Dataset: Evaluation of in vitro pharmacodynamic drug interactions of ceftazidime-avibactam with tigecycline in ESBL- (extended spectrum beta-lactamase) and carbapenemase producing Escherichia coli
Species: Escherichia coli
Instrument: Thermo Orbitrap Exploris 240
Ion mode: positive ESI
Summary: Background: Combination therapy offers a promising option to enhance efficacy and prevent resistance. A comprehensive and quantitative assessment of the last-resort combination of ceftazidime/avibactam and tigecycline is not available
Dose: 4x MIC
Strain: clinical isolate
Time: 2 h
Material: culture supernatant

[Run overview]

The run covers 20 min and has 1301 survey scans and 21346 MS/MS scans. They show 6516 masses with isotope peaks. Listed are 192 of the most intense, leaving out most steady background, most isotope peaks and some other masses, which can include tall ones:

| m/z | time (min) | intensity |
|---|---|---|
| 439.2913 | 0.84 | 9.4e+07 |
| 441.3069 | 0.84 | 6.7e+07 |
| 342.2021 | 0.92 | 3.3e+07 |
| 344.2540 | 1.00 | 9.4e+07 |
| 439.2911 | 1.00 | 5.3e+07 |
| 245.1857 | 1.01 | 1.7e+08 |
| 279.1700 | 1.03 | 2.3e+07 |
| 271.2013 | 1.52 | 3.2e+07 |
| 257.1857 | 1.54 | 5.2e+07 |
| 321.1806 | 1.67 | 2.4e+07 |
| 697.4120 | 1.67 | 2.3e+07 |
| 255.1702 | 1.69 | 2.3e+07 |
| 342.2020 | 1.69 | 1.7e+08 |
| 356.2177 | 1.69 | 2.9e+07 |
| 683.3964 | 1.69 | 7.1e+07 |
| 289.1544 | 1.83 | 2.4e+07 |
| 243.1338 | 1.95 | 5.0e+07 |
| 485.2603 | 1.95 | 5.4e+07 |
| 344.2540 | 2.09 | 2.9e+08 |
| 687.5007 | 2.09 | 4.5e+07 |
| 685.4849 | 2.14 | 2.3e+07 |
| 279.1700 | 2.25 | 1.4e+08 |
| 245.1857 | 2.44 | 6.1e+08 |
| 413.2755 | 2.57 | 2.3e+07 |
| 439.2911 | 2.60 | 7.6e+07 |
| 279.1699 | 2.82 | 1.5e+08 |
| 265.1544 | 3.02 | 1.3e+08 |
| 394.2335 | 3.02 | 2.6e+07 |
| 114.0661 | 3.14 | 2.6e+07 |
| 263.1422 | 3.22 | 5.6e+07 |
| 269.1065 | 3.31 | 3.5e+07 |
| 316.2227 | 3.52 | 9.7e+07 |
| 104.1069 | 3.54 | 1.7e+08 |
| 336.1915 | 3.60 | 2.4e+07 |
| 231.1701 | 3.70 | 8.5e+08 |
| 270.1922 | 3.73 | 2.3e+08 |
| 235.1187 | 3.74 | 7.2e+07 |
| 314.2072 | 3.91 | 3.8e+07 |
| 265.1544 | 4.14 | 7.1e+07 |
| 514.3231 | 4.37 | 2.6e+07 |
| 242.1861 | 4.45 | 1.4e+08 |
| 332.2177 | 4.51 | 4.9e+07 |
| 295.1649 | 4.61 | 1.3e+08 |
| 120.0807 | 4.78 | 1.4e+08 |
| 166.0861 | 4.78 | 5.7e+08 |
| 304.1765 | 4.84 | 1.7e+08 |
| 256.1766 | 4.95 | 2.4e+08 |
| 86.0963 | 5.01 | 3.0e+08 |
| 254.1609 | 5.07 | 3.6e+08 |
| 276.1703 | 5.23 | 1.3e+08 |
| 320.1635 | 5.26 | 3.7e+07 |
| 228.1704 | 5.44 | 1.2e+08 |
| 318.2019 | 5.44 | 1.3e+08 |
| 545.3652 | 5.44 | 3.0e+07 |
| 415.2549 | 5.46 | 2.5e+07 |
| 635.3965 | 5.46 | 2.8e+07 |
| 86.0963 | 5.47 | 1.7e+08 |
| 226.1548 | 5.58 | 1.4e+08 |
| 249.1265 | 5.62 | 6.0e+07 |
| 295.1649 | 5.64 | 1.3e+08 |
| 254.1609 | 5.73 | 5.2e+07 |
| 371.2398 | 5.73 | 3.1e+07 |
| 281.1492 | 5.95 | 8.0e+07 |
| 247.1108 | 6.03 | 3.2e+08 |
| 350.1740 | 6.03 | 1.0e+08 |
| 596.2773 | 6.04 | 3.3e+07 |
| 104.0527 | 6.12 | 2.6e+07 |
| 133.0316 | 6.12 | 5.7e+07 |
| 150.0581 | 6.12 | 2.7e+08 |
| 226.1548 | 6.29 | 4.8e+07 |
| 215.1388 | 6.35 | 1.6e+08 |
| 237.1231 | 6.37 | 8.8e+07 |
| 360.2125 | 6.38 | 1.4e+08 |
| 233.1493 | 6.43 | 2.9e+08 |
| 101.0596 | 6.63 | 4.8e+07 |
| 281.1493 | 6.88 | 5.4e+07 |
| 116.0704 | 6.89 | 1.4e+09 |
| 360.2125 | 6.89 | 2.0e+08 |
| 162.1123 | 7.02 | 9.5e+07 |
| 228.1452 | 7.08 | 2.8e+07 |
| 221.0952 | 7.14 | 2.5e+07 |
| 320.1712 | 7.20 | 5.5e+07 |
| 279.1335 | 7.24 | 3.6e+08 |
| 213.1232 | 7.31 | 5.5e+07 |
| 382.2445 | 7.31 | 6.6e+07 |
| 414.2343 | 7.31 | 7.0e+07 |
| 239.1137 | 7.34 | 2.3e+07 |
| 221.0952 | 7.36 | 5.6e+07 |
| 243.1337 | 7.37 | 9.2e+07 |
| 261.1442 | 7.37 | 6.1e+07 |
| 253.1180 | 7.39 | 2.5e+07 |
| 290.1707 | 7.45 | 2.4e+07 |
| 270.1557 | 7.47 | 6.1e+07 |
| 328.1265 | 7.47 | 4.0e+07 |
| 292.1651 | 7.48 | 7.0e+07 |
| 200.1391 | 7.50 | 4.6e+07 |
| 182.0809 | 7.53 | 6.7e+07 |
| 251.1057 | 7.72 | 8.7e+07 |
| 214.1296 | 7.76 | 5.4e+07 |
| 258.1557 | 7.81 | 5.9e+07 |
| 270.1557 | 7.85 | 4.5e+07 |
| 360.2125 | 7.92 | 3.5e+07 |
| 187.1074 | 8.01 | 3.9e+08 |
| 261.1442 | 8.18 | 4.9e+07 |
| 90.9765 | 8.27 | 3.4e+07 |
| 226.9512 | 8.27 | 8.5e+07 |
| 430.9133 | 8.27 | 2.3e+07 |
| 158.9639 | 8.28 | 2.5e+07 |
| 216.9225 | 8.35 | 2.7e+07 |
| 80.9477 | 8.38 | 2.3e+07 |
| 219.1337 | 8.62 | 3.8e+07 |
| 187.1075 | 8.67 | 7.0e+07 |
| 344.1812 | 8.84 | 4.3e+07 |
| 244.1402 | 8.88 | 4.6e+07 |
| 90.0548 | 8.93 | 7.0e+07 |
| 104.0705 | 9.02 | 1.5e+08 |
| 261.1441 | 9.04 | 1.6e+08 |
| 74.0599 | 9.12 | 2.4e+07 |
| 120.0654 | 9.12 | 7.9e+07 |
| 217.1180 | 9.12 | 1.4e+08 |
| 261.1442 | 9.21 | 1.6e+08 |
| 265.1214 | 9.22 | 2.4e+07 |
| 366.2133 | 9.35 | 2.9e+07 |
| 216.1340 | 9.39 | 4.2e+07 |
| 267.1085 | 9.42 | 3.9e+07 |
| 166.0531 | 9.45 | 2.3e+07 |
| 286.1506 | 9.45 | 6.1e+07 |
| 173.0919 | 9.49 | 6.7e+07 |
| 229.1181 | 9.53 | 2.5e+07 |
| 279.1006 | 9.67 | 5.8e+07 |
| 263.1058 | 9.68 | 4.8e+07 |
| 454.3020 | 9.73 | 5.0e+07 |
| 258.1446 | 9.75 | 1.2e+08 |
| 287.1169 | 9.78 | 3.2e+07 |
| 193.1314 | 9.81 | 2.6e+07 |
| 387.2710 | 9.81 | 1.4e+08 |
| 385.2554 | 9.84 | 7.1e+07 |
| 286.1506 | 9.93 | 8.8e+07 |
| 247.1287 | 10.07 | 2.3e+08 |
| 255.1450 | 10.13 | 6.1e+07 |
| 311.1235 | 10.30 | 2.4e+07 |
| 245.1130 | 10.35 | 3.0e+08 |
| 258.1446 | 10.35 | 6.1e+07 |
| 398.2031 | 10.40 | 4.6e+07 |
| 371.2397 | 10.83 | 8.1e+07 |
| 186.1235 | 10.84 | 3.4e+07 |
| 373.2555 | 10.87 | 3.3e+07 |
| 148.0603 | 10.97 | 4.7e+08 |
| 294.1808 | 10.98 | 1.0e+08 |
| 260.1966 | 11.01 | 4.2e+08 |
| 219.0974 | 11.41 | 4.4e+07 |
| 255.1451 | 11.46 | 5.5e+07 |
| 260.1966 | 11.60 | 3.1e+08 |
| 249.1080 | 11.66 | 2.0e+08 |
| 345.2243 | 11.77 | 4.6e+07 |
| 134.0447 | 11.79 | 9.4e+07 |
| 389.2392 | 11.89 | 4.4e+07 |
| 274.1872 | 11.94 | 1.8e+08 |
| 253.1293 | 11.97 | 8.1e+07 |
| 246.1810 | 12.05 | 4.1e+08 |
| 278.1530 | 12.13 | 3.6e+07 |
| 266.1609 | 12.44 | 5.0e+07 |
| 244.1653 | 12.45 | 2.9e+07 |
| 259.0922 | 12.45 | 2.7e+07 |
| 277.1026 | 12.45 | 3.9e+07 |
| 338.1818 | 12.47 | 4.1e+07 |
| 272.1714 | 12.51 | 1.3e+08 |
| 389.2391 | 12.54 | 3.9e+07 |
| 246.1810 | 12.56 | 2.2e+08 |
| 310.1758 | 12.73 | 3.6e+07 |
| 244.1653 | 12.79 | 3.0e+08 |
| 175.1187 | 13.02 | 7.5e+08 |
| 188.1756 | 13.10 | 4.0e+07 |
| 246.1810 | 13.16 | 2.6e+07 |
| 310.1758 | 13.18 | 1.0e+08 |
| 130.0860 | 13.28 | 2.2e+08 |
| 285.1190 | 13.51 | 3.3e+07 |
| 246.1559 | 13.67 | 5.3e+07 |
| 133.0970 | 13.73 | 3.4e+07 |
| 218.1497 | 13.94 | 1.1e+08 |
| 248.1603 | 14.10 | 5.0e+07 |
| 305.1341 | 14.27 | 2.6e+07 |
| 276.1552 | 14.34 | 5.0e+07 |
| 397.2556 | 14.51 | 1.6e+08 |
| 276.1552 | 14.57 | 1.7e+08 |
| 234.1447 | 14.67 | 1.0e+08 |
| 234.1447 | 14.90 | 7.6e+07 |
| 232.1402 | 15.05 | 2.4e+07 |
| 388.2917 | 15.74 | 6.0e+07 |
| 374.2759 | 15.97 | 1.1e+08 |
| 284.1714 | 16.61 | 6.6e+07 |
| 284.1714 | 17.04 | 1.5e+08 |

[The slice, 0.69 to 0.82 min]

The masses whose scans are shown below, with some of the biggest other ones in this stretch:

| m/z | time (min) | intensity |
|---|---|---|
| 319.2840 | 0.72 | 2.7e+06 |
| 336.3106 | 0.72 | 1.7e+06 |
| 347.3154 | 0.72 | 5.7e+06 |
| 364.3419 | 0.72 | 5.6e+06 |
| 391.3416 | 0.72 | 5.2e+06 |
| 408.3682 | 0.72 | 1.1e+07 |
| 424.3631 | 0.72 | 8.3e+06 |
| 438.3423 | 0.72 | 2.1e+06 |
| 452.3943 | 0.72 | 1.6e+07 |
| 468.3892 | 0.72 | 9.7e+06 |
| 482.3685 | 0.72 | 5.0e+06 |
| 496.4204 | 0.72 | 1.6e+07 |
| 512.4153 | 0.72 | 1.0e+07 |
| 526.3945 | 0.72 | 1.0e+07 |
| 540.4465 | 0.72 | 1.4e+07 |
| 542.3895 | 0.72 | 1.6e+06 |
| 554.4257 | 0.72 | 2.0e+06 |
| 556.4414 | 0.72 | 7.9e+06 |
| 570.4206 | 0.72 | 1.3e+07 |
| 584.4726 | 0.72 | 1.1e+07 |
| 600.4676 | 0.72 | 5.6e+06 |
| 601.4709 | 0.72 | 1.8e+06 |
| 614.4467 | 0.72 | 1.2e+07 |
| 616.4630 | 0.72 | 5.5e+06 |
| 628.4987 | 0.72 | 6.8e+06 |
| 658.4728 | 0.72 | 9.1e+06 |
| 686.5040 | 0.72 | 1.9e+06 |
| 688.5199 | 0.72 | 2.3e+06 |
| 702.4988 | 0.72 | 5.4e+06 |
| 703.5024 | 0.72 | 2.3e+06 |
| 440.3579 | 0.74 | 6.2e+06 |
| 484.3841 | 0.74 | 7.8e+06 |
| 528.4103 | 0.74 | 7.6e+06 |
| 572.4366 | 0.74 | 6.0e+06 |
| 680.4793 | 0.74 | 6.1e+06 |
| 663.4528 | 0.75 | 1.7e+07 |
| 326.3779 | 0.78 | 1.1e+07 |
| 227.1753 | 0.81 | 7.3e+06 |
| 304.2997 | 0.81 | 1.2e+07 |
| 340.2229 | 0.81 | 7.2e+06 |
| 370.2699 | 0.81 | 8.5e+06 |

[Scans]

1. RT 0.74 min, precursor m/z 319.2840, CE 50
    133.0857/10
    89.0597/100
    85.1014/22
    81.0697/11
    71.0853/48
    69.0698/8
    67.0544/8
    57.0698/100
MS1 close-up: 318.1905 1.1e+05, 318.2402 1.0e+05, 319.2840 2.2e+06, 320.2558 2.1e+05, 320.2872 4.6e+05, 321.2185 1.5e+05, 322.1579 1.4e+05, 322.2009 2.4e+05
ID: C18H38O4, seen as [M+H]+. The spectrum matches Triethylene Glycol Monododecyl Ether, CCCCCCCCCCCCOCCOCCOCCO (MSI level 2). Branching and double-bond position are not determined by this spectrum.
Peak formulas, by exact mass: 57.0698 = C4H9+; 69.0698 = C5H9+; 71.0853 = C5H11+; 85.1014 = C6H13+

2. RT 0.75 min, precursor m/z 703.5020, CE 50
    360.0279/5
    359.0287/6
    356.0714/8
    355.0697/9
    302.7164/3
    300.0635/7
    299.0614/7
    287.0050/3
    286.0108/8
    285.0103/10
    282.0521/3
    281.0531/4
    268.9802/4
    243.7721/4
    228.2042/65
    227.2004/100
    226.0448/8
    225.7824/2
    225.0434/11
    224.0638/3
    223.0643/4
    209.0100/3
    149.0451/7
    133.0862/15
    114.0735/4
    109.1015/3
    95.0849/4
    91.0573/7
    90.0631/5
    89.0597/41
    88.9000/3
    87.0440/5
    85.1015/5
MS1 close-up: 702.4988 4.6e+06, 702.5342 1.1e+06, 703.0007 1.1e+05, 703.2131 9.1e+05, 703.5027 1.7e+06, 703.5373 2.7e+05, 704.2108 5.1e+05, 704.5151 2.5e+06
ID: Likely CCCCCCCCCCCC(=O)OCCOCCOCCOCCOCCOCCOCCOCCOCCOCCOCCO or a close isomer (C34H68O13, [M+NH4]+). Likely class: Fatty Acyls. The selected precursor is its M+1 isotope peak.

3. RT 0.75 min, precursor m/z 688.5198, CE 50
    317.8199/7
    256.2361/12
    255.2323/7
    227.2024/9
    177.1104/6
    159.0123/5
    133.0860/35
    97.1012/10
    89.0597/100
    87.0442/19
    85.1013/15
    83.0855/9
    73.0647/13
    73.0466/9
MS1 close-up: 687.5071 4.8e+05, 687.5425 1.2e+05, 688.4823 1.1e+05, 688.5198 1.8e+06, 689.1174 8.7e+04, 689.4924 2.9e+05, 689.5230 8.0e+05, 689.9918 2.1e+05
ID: [M+NH4]+ of C34H70O12; a weak lead is CCCCCCCCCCCCOCCOCCOCCOCCOCCOCCOCCOCCOCCOCCOCCO or something close to it. Likely class: Organooxygen compounds.
Peak formulas, by exact mass: 73.0647 = C4H9O+; 83.0855 = C6H11+; 85.1013 = C6H13+; 87.0442 = C4H7O2+; 89.0597 = C4H9O2+; 97.1012 = C7H13+; 133.0860 = C6H13O3+; 255.2323 = C16H31O2+

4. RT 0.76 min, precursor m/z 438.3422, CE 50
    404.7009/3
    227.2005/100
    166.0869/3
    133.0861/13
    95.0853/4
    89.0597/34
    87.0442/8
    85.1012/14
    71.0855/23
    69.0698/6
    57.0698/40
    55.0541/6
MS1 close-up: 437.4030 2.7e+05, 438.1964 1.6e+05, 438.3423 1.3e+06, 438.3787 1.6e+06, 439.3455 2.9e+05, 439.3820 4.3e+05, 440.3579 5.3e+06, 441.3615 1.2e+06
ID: Likely formula C22H44O7 ([M+NH4]+, ion C22H48NO7+).
Peak formulas, by exact mass: 55.0541 = C4H7+; 57.0698 = C4H9+; 69.0698 = C5H9+; 71.0855 = C5H11+; 85.1012 = C6H13+; 87.0442 = C4H7O2+; 89.0597 = C4H9O2+; 95.0853 = C7H11+; 133.0861 = C6H13O3+; 227.2005 = C14H27O2+

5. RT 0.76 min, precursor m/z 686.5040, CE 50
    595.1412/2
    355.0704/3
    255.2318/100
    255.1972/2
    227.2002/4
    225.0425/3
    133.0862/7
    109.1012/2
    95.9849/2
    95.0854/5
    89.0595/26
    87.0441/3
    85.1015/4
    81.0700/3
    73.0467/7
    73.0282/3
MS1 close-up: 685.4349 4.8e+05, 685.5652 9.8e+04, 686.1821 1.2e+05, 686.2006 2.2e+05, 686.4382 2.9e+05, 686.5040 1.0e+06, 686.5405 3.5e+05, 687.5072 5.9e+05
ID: [M+NH4]+ of C34H68O12; a weak lead is CCCCCCCCCCCCCC(=O)OCCOCCOCCOCCOCCOCCOCCOCCOCCOCCO or something close to it. Likely class: Fatty Acyls.
Peak formulas, by exact mass: 85.1015 = C6H13+; 89.0595 = C4H9O2+; 95.0854 = C7H11+; 133.0862 = C6H13O3+; 227.2002 = C14H27O2+; 255.2318 = C16H31O2+

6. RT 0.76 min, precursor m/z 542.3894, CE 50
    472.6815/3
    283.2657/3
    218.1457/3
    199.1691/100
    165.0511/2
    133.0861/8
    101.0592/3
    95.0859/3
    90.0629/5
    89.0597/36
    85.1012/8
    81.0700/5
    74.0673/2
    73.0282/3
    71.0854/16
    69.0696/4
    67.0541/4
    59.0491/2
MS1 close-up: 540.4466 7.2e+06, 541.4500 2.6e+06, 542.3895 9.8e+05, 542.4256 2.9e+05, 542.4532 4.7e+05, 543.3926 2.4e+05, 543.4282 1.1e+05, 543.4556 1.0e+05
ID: [M+NH4]+ of C26H52O10; best candidate, uncertain: CCCCCCCCCC(=O)OCCOCCOCCOCCOCCOCCOCCOCCO. Likely class: Fatty Acyls.
Peak formulas, by exact mass: 69.0696 = C5H9+; 71.0854 = C5H11+; 81.0700 = C6H9+; 85.1012 = C6H13+; 89.0597 = C4H9O2+; 133.0861 = C6H13O3+; 199.1691 = C12H23O2+
Structure candidates for C26H52O10 [M+NH4]+, most likely first: CCCCCCCCCC(=O)OCCOCCOCCOCCOCCOCCOCCOCCO: 68%; other: 32%

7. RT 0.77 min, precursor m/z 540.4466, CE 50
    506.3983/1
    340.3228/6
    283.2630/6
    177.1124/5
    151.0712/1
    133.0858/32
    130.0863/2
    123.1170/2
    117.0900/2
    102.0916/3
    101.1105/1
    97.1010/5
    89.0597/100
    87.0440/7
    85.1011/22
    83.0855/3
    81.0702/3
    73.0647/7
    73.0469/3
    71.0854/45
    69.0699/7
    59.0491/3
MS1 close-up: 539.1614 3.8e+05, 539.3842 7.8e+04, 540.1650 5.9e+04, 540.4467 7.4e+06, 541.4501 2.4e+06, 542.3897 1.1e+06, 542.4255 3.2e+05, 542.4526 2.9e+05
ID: [M+NH4]+ of C28H58O8; a weak lead is CCCCCCCCCCCCCCOCCOCCOCCOCCOCCOCCOCCO or something close to it. Likely class: Organooxygen compounds.
Peak formulas, by exact mass: 69.0699 = C5H9+; 71.0854 = C5H11+; 73.0647 = C4H9O+; 85.1011 = C6H13+; 87.0440 = C4H7O2+; 97.1010 = C7H13+; 283.2630 = C18H35O2+

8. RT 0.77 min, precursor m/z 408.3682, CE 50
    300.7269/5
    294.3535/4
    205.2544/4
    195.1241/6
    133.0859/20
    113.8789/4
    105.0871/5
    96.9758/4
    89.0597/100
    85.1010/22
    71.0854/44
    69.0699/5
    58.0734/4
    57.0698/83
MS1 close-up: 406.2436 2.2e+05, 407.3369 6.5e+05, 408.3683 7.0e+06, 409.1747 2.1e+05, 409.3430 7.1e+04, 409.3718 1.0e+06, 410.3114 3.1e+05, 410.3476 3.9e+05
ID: [M+NH4]+ of C22H46O5; a weak lead is 2-[2-[2-(2-tetradecoxyethoxy)ethoxy]ethoxy]ethanol, CCCCCCCCCCCCCCOCCOCCOCCOCCO or something close to it. Likely class: Organooxygen compounds.
Peak formulas, by exact mass: 57.0698 = C4H9+; 69.0699 = C5H9+; 71.0854 = C5H11+; 85.1010 = C6H13+

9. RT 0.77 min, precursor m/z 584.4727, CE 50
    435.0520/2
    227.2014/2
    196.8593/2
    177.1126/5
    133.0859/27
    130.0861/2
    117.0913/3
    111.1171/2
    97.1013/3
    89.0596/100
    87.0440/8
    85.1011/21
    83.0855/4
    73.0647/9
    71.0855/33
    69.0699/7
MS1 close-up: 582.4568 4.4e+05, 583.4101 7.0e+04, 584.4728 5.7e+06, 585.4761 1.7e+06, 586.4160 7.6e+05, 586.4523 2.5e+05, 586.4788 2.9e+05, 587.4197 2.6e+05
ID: [M+NH4]+ of C30H62O9; a weak lead is CCCCCCCCCCCCCCOCCOCCOCCOCCOCCOCCOCCOCCO or something close to it. Likely class: Organooxygen compounds.
Peak formulas, by exact mass: 69.0699 = C5H9+; 71.0855 = C5H11+; 73.0647 = C4H9O+; 83.0855 = C6H11+; 85.1011 = C6H13+; 87.0440 = C4H7O2+; 89.0596 = C4H9O2+; 133.0859 = C6H13O3+; 177.1126 = C8H17O4+

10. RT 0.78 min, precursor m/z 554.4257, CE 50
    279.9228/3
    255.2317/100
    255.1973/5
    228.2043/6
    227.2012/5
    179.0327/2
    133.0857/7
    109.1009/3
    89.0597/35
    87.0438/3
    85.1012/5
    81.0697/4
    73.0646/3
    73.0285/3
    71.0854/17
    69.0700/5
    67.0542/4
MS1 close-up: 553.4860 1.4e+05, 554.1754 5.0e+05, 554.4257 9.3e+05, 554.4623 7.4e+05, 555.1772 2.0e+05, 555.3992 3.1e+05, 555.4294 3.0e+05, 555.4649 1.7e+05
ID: [M+NH4]+ of C28H56O9; a weak lead is CCCCCCCCCCCCCC(=O)OCCOCCOCCOCCOCCOCCOCCO or something close to it. Likely class: Fatty Acyls. The spectrum may be mixed.
Peak formulas, by exact mass: 67.0542 = C5H7+; 69.0700 = C5H9+; 71.0854 = C5H11+; 81.0697 = C6H9+; 85.1012 = C6H13+; 89.0597 = C4H9O2+; 133.0857 = C6H13O3+; 227.2012 = C14H27O2+; 255.2317 = C16H31O2+

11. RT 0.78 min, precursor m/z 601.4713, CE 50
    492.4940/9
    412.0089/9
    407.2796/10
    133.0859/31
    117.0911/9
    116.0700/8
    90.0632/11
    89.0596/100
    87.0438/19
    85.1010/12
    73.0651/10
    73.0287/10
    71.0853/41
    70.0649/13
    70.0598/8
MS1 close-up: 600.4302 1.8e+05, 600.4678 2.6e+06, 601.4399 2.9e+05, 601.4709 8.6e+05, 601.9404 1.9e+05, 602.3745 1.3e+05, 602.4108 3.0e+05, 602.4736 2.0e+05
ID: Polidocanol, CCCCCCCCCCCCOCCOCCOCCOCCOCCOCCOCCOCCOCCO or a close isomer (C30H62O10, [M+NH4]+). Likely class: Organooxygen compounds. The selected precursor is its M+1 isotope peak.

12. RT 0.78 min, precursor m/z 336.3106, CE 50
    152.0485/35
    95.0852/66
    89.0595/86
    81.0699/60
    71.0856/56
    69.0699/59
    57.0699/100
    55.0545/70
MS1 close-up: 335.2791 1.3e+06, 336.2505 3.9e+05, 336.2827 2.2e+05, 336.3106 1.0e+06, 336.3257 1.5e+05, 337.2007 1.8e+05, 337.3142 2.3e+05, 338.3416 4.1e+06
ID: Comes out with scan 1, and together they fit one molecule, C18H38O4, as [M+H]+ there and [M+NH4]+ here. So this ion is probably C18H42NO4+.
Peak formulas, by exact mass: 55.0545 = C4H7+; 57.0699 = C4H9+; 69.0699 = C5H9+; 71.0856 = C5H11+; 81.0699 = C6H9+; 95.0852 = C7H11+

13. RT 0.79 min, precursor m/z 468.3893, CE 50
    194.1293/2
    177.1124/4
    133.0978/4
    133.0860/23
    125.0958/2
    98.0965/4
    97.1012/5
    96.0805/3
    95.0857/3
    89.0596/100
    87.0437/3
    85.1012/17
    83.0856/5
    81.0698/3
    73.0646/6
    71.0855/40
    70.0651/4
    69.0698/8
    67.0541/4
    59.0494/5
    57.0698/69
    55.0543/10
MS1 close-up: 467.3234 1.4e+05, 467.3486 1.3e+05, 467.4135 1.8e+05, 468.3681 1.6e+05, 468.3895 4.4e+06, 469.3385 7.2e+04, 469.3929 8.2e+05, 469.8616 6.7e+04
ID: [M+NH4]+ of C24H50O7; a weak lead is Hexaethylene glycol monododecyl ether, CCCCCCCCCCCCOCCOCCOCCOCCOCCOCCO or something close to it. Likely class: Organooxygen compounds.
Peak formulas, by exact mass: 55.0543 = C4H7+; 57.0698 = C4H9+; 59.0494 = C3H7O+; 67.0541 = C5H7+; 69.0698 = C5H9+; 71.0855 = C5H11+; 73.0646 = C4H9O+; 83.0856 = C6H11+; 85.1012 = C6H13+; 97.1012 = C7H13+

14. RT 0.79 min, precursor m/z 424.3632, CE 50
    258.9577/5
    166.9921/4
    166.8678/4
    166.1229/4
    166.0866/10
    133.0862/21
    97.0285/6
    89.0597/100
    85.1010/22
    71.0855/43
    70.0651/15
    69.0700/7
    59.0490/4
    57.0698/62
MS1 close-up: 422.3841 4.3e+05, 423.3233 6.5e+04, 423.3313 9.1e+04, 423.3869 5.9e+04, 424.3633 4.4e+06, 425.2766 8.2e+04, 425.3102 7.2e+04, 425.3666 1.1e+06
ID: [M+NH4]+ of C22H46O6; a weak lead is Laureth-5, CCCCCCCCCCCCOCCOCCOCCOCCOCCO or something close to it. Likely class: Organooxygen compounds.
Peak formulas, by exact mass: 57.0698 = C4H9+; 59.0490 = C3H7O+; 69.0700 = C5H9+; 71.0855 = C5H11+; 85.1010 = C6H13+; 97.0285 = C5H5O2+

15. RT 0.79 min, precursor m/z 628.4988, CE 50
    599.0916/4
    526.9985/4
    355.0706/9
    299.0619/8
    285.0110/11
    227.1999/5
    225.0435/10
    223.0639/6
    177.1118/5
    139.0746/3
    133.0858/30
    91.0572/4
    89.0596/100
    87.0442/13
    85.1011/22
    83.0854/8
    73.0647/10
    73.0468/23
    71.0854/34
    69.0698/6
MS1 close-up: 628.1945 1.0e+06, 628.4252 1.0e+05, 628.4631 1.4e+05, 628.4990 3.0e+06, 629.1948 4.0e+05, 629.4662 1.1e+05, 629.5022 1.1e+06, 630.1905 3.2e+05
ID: Likely formula C32H66O10 ([M+NH4]+, ion C32H70NO10+). Likely class: Organooxygen compounds.
Peak formulas, by exact mass: 69.0698 = C5H9+; 71.0854 = C5H11+; 73.0647 = C4H9O+; 83.0854 = C6H11+; 85.1011 = C6H13+; 87.0442 = C4H7O2+; 89.0596 = C4H9O2+; 133.0858 = C6H13O3+; 177.1118 = C8H17O4+; 227.1999 = C14H27O2+
Structure candidates for C32H66O10 [M+NH4]+, most likely first: CCCCCCCCCCCCCCOCCOCCOCCOCCOCCOCCOCCOCCOCCO: 35%; other: 65%

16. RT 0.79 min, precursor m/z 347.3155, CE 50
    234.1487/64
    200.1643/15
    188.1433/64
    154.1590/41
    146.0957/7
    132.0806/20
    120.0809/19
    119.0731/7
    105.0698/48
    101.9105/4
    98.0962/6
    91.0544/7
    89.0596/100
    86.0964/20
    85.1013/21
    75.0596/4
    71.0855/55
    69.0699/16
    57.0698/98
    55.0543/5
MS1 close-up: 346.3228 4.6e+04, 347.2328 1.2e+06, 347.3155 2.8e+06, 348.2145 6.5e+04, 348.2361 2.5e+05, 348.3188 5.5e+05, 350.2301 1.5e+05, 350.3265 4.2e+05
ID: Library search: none. No confident formula. Fragments with one fitting formula: 154.1590 C10H20N+, 132.0806 C9H10N+, 120.0809 C8H10N+, 105.0698 C8H9+, 98.0962 C6H12N+, 91.0544 C7H7+, 89.0596 C4H9O2+, 86.0964 C5H12N+, 85.1013 C6H13+, 71.0855 C5H11+, 69.0699 C5H9+, 57.0698 C4H9+, 55.0543 C4H7+. Often a marker: 120.0809 (phenylalanine immonium), 89.0596 (polyethylene glycol unit), 86.0964 (leucine or isoleucine immonium); isomers are possible.

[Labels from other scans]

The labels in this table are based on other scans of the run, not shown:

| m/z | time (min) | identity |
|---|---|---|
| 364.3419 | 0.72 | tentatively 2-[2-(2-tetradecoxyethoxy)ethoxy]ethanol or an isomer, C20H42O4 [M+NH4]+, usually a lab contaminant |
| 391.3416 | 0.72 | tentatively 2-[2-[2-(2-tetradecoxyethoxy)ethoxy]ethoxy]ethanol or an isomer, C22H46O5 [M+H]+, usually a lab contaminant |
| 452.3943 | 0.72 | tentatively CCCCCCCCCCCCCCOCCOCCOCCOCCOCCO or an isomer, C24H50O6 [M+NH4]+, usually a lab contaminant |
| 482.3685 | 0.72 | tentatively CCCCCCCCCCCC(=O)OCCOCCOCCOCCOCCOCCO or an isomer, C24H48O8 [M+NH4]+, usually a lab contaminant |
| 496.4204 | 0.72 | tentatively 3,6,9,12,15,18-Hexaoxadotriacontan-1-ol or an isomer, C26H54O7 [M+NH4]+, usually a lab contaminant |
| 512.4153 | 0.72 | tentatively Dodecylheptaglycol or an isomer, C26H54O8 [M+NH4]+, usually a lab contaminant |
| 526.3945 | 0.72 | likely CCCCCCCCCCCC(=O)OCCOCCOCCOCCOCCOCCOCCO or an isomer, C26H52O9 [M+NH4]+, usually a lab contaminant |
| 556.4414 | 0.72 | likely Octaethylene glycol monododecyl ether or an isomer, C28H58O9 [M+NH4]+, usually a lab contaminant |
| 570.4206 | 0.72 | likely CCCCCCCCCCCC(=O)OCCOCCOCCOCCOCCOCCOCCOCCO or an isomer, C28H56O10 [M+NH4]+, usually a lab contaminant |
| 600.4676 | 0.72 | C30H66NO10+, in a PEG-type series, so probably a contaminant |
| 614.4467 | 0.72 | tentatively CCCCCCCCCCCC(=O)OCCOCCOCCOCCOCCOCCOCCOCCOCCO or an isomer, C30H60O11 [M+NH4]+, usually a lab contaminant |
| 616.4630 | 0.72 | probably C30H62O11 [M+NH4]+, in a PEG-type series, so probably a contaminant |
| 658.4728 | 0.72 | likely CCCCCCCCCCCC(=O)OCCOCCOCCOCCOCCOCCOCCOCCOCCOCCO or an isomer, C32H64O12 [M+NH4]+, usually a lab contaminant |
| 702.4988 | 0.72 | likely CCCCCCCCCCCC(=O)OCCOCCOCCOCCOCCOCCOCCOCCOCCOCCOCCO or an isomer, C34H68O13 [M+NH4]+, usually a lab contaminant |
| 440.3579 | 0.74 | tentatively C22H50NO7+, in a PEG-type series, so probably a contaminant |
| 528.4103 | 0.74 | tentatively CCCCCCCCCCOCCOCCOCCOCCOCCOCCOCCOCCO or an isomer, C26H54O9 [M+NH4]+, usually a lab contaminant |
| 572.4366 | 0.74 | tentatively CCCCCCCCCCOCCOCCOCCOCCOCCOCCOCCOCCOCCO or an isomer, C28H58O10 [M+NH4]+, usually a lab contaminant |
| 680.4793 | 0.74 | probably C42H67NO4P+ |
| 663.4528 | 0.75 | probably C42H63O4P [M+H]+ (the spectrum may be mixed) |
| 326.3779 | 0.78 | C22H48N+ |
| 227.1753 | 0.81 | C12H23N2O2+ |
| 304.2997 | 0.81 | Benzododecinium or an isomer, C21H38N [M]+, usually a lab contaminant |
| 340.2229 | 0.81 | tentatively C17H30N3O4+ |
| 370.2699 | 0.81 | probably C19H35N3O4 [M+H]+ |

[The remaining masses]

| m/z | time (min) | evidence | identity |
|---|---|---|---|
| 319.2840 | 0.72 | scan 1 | putatively Triethylene Glycol Monododecyl Ether or an isomer, C18H38O4 [M+H]+, usually a lab contaminant |
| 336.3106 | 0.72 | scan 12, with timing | probably [M+NH4]+ of the molecule that gives 319.2840 (putatively Triethylene Glycol Monododecyl Ether or an isomer), usually a lab contaminant |
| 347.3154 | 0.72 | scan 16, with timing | probably [M+H]+ of the molecule that gives 364.3419 (tentatively 2-[2-(2-tetradecoxyethoxy)ethoxy]ethanol or an isomer), usually a lab contaminant |
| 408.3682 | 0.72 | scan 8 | tentatively 2-[2-[2-(2-tetradecoxyethoxy)ethoxy]ethoxy]ethanol or an isomer, C22H46O5 [M+NH4]+, usually a lab contaminant |
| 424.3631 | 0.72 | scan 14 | tentatively Laureth-5 or an isomer, C22H46O6 [M+NH4]+, usually a lab contaminant |
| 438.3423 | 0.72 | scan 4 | probably C22H44O7 [M+NH4]+, in a PEG-type series, so probably a contaminant |
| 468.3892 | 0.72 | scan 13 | tentatively Hexaethylene glycol monododecyl ether or an isomer, C24H50O7 [M+NH4]+, usually a lab contaminant |
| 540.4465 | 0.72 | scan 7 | tentatively CCCCCCCCCCCCCCOCCOCCOCCOCCOCCOCCOCCO or an isomer, C28H58O8 [M+NH4]+, usually a lab contaminant |
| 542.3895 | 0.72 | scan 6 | tentatively CCCCCCCCCC(=O)OCCOCCOCCOCCOCCOCCOCCOCCO, C26H52O10 [M+NH4]+, usually a lab contaminant |
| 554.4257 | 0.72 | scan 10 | tentatively CCCCCCCCCCCCCC(=O)OCCOCCOCCOCCOCCOCCOCCO or an isomer, C28H56O9 [M+NH4]+ (the spectrum may be mixed), usually a lab contaminant |
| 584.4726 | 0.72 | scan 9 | tentatively CCCCCCCCCCCCCCOCCOCCOCCOCCOCCOCCOCCOCCO or an isomer, C30H62O9 [M+NH4]+, usually a lab contaminant |
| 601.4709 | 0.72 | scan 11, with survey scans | probably an isotope peak of 600.4676 |
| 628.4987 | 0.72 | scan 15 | probably C32H66O10 [M+NH4]+, in a PEG-type series, so probably a contaminant |
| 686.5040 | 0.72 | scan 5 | tentatively CCCCCCCCCCCCCC(=O)OCCOCCOCCOCCOCCOCCOCCOCCOCCOCCO or an isomer, C34H68O12 [M+NH4]+, usually a lab contaminant |
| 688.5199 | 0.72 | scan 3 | tentatively CCCCCCCCCCCCOCCOCCOCCOCCOCCOCCOCCOCCOCCOCCOCCO or an isomer, C34H70O12 [M+NH4]+, usually a lab contaminant |
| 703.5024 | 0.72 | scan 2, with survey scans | probably an isotope peak of 702.4988 |
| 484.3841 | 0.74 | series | likely a PEG-type polymer or detergent, in a series 44.026 Da apart in neutral mass |

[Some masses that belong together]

- At 0.72 min, 2 masses probably come from one molecule, putatively Triethylene Glycol Monododecyl Ether or an isomer (C18H38O4), usually a lab contaminant: 319.2840 [M+H]+ and 336.3106 [M+NH4]+.
- At 0.72 min, 2 masses probably come from one molecule, tentatively 2-[2-(2-tetradecoxyethoxy)ethoxy]ethanol or an isomer (C20H42O4), usually a lab contaminant: 364.3419 [M+NH4]+ and 347.3154 [M+H]+.